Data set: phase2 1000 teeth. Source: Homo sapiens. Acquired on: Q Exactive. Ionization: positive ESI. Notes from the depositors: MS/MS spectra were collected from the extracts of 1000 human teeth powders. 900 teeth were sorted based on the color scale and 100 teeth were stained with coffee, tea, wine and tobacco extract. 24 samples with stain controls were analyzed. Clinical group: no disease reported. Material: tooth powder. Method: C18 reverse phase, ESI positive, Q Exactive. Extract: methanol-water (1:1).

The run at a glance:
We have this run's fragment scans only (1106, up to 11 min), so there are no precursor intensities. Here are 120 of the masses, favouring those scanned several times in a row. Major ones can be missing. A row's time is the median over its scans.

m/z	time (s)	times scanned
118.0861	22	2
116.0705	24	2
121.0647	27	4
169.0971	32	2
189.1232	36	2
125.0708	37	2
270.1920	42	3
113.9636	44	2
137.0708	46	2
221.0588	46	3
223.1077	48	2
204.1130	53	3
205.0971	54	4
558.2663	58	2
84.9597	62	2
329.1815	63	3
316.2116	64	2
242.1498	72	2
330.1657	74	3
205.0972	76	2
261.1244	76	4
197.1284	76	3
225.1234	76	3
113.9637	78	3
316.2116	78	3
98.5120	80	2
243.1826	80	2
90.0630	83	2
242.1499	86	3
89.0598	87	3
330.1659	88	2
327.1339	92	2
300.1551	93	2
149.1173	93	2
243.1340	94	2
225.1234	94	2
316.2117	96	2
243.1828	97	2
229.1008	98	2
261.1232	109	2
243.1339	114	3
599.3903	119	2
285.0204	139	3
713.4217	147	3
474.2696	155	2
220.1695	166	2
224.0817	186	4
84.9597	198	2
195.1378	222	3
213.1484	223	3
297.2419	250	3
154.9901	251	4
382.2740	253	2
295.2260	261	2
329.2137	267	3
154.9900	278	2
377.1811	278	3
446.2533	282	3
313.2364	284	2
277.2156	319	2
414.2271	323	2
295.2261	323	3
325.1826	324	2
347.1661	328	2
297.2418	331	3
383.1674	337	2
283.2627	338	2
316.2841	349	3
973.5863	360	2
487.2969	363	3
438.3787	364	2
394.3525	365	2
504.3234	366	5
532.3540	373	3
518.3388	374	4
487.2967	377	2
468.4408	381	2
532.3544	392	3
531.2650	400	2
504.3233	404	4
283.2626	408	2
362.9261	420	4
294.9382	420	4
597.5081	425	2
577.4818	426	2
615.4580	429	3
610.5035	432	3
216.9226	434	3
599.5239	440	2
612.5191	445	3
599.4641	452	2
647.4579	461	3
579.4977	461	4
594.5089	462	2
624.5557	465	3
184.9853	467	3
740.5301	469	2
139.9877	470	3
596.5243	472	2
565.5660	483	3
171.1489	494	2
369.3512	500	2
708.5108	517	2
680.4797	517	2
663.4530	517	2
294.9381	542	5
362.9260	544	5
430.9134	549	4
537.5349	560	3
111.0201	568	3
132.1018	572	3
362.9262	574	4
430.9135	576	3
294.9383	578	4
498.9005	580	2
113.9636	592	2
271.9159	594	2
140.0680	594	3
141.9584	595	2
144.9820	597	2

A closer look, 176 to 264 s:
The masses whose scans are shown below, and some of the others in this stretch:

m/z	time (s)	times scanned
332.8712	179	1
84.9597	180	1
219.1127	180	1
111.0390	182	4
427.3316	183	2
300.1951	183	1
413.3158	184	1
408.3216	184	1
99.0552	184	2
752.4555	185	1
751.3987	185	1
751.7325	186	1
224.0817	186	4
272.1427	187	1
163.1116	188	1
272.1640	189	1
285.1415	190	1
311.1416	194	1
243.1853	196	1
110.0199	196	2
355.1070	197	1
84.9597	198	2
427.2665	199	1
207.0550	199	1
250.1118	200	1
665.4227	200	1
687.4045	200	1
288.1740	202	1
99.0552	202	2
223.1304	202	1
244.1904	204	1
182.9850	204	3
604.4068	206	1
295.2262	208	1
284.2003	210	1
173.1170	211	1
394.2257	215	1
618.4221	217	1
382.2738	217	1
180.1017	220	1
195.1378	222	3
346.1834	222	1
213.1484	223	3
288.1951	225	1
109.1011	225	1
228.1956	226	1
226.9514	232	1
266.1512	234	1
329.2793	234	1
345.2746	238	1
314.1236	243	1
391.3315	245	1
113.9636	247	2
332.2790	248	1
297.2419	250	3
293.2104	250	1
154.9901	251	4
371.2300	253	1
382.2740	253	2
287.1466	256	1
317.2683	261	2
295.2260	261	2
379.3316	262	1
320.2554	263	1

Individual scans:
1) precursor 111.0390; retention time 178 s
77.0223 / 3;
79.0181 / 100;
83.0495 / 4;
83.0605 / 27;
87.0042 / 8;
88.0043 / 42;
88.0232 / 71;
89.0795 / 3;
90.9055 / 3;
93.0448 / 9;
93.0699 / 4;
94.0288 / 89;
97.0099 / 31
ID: Unassigned.

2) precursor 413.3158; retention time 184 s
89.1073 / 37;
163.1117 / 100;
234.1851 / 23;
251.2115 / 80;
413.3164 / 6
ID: C26H41N2O2+; most likely C26H40N2O2 as [M+H]+. No structure assigned. Likely class: Benzene and substituted derivatives.
Fragment ions:
- 89.1073: C4H13N2+
- 163.1117: C11H15O+
- 234.1851: C15H24NO+
- 251.2115: C15H27N2O+
- 413.3164: C26H41N2O2+ precursor

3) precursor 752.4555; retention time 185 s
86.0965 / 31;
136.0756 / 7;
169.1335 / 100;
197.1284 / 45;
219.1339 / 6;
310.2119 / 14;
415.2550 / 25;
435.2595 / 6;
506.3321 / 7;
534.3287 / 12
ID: Fragments with one fitting formula: 169.1335 C9H17N2O+, 136.0756 C8H10NO+, 86.0965 C5H12N+. Often a marker: 86.0965 (leucine or isoleucine immonium); isomers are possible.

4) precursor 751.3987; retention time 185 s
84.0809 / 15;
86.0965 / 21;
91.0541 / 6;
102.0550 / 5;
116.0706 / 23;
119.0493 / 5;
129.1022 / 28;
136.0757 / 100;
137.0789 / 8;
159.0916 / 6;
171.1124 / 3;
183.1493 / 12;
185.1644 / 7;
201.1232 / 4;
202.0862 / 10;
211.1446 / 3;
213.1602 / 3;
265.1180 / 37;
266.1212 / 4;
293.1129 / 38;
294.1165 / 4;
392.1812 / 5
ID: Fragments with one fitting formula: 159.0916 C10H11N2+, 136.0757 C8H10NO+, 129.1022 C6H13N2O+, 116.0706 C5H10NO2+, 91.0541 C7H7+, 86.0965 C5H12N+, 84.0809 C5H10N+. Often a marker: 136.0757 (tyrosine immonium), 86.0965 (leucine or isoleucine immonium), 84.0809 (lysine or pipecolate immonium); isomers are possible.

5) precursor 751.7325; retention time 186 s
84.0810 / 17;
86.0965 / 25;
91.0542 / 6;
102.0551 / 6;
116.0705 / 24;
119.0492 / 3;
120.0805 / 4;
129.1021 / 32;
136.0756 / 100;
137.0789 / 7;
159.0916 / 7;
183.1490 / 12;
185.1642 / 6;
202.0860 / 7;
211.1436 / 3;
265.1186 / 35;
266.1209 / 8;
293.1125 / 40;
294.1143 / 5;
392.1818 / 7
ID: Fragments with one fitting formula: 159.0916 C10H11N2+, 136.0756 C8H10NO+, 129.1021 C6H13N2O+, 116.0705 C5H10NO2+, 102.0551 C4H8NO2+, 91.0542 C7H7+, 86.0965 C5H12N+, 84.0810 C5H10N+. Often a marker: 136.0756 (tyrosine immonium), 86.0965 (leucine or isoleucine immonium), 84.0810 (lysine or pipecolate immonium); isomers are possible.

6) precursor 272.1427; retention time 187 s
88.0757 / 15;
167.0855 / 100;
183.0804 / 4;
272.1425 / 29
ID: Ion formula probably C20H18N+.
Fragment ions:
- 167.0855: C13H11+
- 272.1425: C20H18N+ precursor

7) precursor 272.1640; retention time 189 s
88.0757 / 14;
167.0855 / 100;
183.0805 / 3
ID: C17H21NO2, seen as [M+H]+; assigned to Diphenhydramine-N-oxide, C[N+](C)([O-])CCOC(c1ccccc1)c1ccccc1.
Possible structures for C17H21NO2 [M+H]+ (probability):
- Diphenhydramine-N-oxide, C[N+](C)([O-])CCOC(c1ccccc1)c1ccccc1, p=92%
- something else, p=8%
Fragment ions:
- 88.0757: C4H10NO+
- 167.0855: C13H11+

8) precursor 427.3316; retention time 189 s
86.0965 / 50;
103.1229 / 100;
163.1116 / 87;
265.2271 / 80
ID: C27H43N2O2+; most likely C27H42N2O2 as [M+H]+. No structure assigned. Likely class: Benzene and substituted derivatives.
Fragment ions:
- 86.0965: C5H12N+
- 103.1229: C5H15N2+
- 163.1116: C11H15O+
- 265.2271: C16H29N2O+

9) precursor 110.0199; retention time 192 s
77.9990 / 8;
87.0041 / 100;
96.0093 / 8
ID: Likely inorganic or metal-containing ion. A better scan would help confirm this.

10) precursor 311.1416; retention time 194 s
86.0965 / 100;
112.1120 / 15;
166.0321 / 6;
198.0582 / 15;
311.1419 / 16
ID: Ranked ion formulas (unconfirmed): C15H23N2O3S+, score 0.89. If right, neutral C15H22N2O3S, [M+H]+. If C15H23N2O3S+: assigned ions: 198.0582 C9H12NO2S+, 166.0321 C8H8NOS+, 112.1120 C7H14N+, 86.0965 C5H12N+.

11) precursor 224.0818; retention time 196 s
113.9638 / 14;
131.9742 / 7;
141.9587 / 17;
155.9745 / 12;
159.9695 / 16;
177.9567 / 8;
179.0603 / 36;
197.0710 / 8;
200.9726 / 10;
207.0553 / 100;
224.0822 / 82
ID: Tentatively phenazine-1-carboxamide, NC(=O)c1cccc2nc3ccccc3nc12 (C13H9N3O, [M+H]+). A better scan would help confirm this.
Possible structures for C13H9N3O [M+H]+ (probability):
- phenazine-1-carboxamide, NC(=O)c1cccc2nc3ccccc3nc12, p=61%
- something else, p=39%
Fragment ions:
- 179.0603: C12H7N2+ loss of CH3NO
- 197.0710: C12H9N2O+ loss of HCN
- 207.0553: C13H7N2O+ loss of NH3
- 224.0822: C13H10N3O+ precursor

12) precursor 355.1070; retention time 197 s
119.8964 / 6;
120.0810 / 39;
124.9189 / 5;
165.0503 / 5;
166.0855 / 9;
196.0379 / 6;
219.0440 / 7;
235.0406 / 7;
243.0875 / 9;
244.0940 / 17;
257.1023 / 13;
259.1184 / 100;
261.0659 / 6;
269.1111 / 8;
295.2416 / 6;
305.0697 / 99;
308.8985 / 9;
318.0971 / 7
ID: C14H19N4O5S+; most likely C14H18N4O5S as [M+H]+. No structure assigned. A better scan would help confirm this.
Fragment ions:
- 120.0810: C8H10N+
- 165.0503: C4H9N2O5+
- 166.0855: C9H12NO2+
- 196.0379: C4H10N3O4S+
- 219.0440: C7H11N2O4S+
- 243.0875: C12H11N4O2+
- 257.1023: C13H13N4O2+
- 259.1184: C13H15N4O2+ loss of CH4O3S
- 261.0659: C8H13N4O4S+ loss of C6H6O
- 305.0697: C13H13N4O3S+

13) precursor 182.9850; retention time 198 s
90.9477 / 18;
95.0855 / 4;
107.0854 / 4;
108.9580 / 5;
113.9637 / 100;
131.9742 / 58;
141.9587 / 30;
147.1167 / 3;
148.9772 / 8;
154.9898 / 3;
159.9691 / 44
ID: Likely inorganic or metal-containing ion.

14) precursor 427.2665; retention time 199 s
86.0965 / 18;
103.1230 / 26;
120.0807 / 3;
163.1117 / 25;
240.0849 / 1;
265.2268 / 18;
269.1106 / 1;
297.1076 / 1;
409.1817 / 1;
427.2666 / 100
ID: Fragments with one fitting formula: 163.1117 C11H15O+, 120.0807 C8H10N+, 103.1230 C5H15N2+, 86.0965 C5H12N+. Often a marker: 86.0965 (leucine or isoleucine immonium); isomers are possible.

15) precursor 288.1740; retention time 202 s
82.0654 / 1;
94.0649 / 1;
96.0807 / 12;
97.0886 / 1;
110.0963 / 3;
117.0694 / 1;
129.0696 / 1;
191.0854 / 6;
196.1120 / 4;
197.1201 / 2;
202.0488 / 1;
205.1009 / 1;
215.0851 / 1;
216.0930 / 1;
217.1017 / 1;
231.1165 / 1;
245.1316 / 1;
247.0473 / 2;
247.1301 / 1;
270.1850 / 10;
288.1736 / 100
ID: [M+H]+ of C21H21N, probably Cyproheptadine, CN1CCC(=C2c3ccccc3C=Cc3ccccc32)CC1.
Possible structures for C21H21N [M+H]+ (probability):
- Cyproheptadine, CN1CCC(=C2c3ccccc3C=Cc3ccccc32)CC1, p=84%
- CN1CCC(=C2C=c3ccccc3=Cc3ccccc32)CC1, p=5%
- something else, p=11%
Fragment ions:
- 82.0654: C5H8N+
- 94.0649: C6H8N+
- 96.0807: C6H10N+
- 110.0963: C7H12N+
- 117.0694: C9H9+
- 129.0696: C10H9+
- 191.0854: C15H11+ loss of C6H11N
- 196.1120: C14H14N+ loss of C7H8
- 197.1201: C14H15N+•
- 205.1009: C16H13+ loss of C5H9N
- 215.0851: C17H11+ loss of C4H11N
- 217.1017: C17H13+ loss of C4H9N
- 231.1165: C18H15+ loss of C3H7N
- 245.1316: C19H17+ loss of C2H5N
- 288.1736: C21H22N+ precursor

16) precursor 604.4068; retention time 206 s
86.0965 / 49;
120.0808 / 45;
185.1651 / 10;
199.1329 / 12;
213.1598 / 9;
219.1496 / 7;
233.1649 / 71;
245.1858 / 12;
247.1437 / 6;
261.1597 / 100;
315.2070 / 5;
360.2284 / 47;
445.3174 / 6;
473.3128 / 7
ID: C32H54N5O6+; most likely C32H53N5O6 as [M+H]+. No structure assigned.
Fragment ions:
- 86.0965: C5H12N+
- 120.0808: C8H10N+
- 185.1651: C10H21N2O+
- 199.1329: C11H19O3+
- 213.1598: C11H21N2O2+
- 219.1496: C13H19N2O+
- 233.1649: C14H21N2O+
- 245.1858: C12H25N2O3+
- 247.1437: C14H19N2O2+
- 261.1597: C15H21N2O2+
- 315.2070: C19H27N2O2+
- 360.2284: C20H30N3O3+
- 445.3174: C25H41N4O3+
- 473.3128: C26H41N4O4+

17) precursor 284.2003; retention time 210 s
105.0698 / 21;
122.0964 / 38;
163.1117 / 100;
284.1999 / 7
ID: C19H26NO+; most likely C19H25NO as [M+H]+. No structure assigned.
Fragment ions:
- 105.0698: C8H9+
- 122.0964: C8H12N+
- 163.1117: C11H15O+
- 284.1999: C19H26NO+ precursor

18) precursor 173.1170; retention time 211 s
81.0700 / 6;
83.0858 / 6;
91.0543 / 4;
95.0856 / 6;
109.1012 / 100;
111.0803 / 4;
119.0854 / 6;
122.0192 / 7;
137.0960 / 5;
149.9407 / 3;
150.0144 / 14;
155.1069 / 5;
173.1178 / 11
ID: Composition C9H17O3+; not identified further.
Fragment ions:
- 81.0700: C6H9+ loss of C3H8O3
- 83.0858: C6H11+ loss of C3H6O3
- 91.0543: C7H7+
- 95.0856: C7H11+ loss of C2H6O3
- 109.1012: C8H13+ loss of CH2O2 + H2O
- 119.0854: C9H11+ loss of 3 H2O
- 137.0960: C9H13O+ loss of 2 H2O
- 155.1069: C9H15O2+ loss of H2O
- 173.1178: C9H17O3+ precursor

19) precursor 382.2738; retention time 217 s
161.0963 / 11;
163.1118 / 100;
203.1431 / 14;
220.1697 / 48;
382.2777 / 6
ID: Composition C25H36NO2+; not identified further.
Fragment ions:
- 161.0963: C11H13O+
- 163.1118: C11H15O+
- 203.1431: C14H19O+
- 220.1697: C14H22NO+
- 382.2777: C25H36NO2+ precursor

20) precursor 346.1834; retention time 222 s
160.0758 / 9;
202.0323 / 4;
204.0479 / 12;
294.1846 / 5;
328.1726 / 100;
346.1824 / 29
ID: Ion formula probably C20H28NO2S+.
Fragment ions:
- 160.0758: C10H10NO+
- 204.0479: C11H10NOS+
- 294.1846: C20H24NO+
- 328.1726: C20H26NOS+ loss of H2O
- 346.1824: C20H28NO2S+ precursor

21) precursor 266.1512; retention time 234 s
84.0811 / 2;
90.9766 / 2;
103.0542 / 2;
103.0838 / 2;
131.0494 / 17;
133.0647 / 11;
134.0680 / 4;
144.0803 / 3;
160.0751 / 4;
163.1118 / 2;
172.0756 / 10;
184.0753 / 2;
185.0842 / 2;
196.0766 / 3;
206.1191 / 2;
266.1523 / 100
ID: Fragments with one fitting formula: 163.1118 C11H15O+, 144.0803 C10H10N+, 103.0542 C8H7+, 84.0811 C5H10N+.

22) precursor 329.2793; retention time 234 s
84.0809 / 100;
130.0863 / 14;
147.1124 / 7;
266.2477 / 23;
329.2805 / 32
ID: Putatively Lauroyl Lysine (C18H36N2O3, [M+H]+): CCCCCCCCCCCC(=O)NCCCCC(N)C(=O)O Chain isomers are possible.
Fragment ions:
- 84.0809: C5H10N+
- 130.0863: C6H12NO2+
- 147.1124: C6H15N2O2+
- 266.2477: C17H32NO+ loss of CH5NO2
- 329.2805: C18H37N2O3+ precursor

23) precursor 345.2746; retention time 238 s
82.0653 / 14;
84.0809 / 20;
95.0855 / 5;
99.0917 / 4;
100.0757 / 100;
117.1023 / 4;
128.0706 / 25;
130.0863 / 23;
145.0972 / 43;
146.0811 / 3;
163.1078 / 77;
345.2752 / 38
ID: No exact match. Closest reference: Lys-C12:0, CCCCCCCCCCCC(=O)NC(CCCCN)C(=O)O ([M+H]+ 329.2799), shifted by +15.9949 (+O). So [M+H]+ of C18H36N2O4. Likely change: an extra oxygen (hydroxylated or oxidized form). The formula is firmer than the structure.
Fragment ions:
- 84.0809: C5H10N+
- 95.0855: C7H11+
- 100.0757: C5H10NO+
- 117.1023: C5H13N2O+
- 128.0706: C6H10NO2+
- 130.0863: C6H12NO2+
- 145.0972: C6H13N2O2+
- 146.0811: C6H12NO3+
- 163.1078: C6H15N2O3+
- 345.2752: C18H37N2O4+ precursor

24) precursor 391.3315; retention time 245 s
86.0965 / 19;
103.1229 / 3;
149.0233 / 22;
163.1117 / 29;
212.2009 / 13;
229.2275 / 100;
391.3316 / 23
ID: Ion formula probably C24H43N2O2+.
Fragment ions:
- 86.0965: C5H12N+
- 163.1117: C11H15O+
- 212.2009: C13H26NO+
- 229.2275: C13H29N2O+
- 391.3316: C24H43N2O2+ precursor

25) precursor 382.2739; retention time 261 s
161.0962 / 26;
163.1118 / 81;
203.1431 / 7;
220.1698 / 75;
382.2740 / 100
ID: Composition C25H36NO2+; not identified further.
Fragment ions:
- 161.0962: C11H13O+
- 163.1118: C11H15O+
- 203.1431: C14H19O+
- 220.1698: C14H22NO+
- 382.2740: C25H36NO2+ precursor

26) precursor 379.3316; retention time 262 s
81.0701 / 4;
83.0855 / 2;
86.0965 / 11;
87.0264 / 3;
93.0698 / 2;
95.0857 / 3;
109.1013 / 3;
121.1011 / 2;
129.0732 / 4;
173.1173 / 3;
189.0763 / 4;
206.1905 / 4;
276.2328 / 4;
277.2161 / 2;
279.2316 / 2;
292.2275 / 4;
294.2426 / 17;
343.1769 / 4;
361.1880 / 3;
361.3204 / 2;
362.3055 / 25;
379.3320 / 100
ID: Ion formula probably C23H43N2O2+.
Fragment ions:
- 81.0701: C6H9+
- 83.0855: C6H11+
- 86.0965: C5H12N+
- 93.0698: C7H9+
- 95.0857: C7H11+
- 109.1013: C8H13+
- 121.1011: C9H13+
- 206.1905: C14H24N+
- 276.2328: C18H30NO+
- 277.2161: C18H29O2+
- 279.2316: C18H31O2+
- 292.2275: C18H30NO2+ loss of C5H13N
- 294.2426: C18H32NO2+ loss of C5H11N
- 361.3204: C23H41N2O+ loss of H2O
- 362.3055: C23H40NO2+ loss of NH3
- 379.3320: C23H43N2O2+ precursor

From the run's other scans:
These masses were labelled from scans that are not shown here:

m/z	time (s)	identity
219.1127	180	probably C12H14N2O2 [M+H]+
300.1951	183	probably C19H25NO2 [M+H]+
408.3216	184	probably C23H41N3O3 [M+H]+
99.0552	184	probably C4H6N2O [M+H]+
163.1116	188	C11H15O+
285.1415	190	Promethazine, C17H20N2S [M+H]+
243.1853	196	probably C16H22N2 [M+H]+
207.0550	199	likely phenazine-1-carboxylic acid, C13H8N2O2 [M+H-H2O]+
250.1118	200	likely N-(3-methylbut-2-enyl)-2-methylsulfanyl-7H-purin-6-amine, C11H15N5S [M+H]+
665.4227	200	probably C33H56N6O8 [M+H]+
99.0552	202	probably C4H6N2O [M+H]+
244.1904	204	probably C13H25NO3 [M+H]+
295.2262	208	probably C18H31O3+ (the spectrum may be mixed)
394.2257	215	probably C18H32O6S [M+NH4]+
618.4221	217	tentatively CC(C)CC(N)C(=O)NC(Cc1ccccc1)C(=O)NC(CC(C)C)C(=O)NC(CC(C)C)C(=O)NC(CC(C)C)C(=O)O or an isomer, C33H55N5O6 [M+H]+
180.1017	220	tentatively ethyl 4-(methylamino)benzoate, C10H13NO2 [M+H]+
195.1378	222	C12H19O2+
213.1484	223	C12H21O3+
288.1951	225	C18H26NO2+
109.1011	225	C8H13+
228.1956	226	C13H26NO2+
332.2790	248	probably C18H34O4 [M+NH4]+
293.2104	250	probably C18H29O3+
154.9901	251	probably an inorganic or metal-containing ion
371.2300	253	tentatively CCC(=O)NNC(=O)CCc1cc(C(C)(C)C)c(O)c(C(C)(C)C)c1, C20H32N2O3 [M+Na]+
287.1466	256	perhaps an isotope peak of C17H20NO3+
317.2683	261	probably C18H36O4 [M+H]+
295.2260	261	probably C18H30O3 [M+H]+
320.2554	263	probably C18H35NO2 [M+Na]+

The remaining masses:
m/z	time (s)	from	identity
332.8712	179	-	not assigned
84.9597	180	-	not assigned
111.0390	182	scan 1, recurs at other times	not assigned (perhaps background, or a peak's tail)
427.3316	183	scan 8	probably C27H42N2O2 [M+H]+
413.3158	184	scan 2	probably C26H40N2O2 [M+H]+
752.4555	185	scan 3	not assigned
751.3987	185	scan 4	not assigned
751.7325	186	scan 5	not assigned
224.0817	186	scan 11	tentatively phenazine-1-carboxamide, C13H9N3O [M+H]+
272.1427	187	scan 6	tentatively C20H18N+
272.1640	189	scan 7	Diphenhydramine-N-oxide, C17H21NO2 [M+H]+
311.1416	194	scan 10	not assigned
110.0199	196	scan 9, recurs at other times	probably an inorganic or metal-containing ion (perhaps background, or a peak's tail)
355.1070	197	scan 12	probably C14H18N4O5S [M+H]+
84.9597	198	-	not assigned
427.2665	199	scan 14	not assigned
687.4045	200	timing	probably [M+Na]+ of the molecule that gives 665.4227 (C33H56N6O8)
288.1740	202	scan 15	likely Cyproheptadine, C21H21N [M+H]+
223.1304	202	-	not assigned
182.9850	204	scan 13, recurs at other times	probably an inorganic or metal-containing ion (perhaps background, or a peak's tail)
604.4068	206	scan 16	probably C32H53N5O6 [M+H]+
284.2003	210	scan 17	probably C19H25NO [M+H]+
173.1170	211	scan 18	C9H17O3+
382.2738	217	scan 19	C25H36NO2+
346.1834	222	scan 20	tentatively C20H28NO2S+
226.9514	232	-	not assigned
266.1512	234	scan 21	not assigned
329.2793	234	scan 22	putatively Lauroyl Lysine or an isomer, C18H36N2O3 [M+H]+
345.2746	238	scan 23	probably C18H36N2O4 [M+H]+
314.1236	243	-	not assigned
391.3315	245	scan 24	tentatively C24H43N2O2+
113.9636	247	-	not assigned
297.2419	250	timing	probably [M+H-H2O]+ of the molecule that gives 332.2790 (C18H34O4)
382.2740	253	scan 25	C25H36NO2+
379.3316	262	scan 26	tentatively C23H43N2O2+

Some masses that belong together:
- At 200 s, 2 masses probably come from one molecule, C33H56N6O8: 665.4227 [M+H]+ and 687.4045 [M+Na]+.
- At 248 s, 2 masses probably come from one molecule, C18H34O4: 332.2790 [M+NH4]+ and 297.2419 [M+H-H2O]+.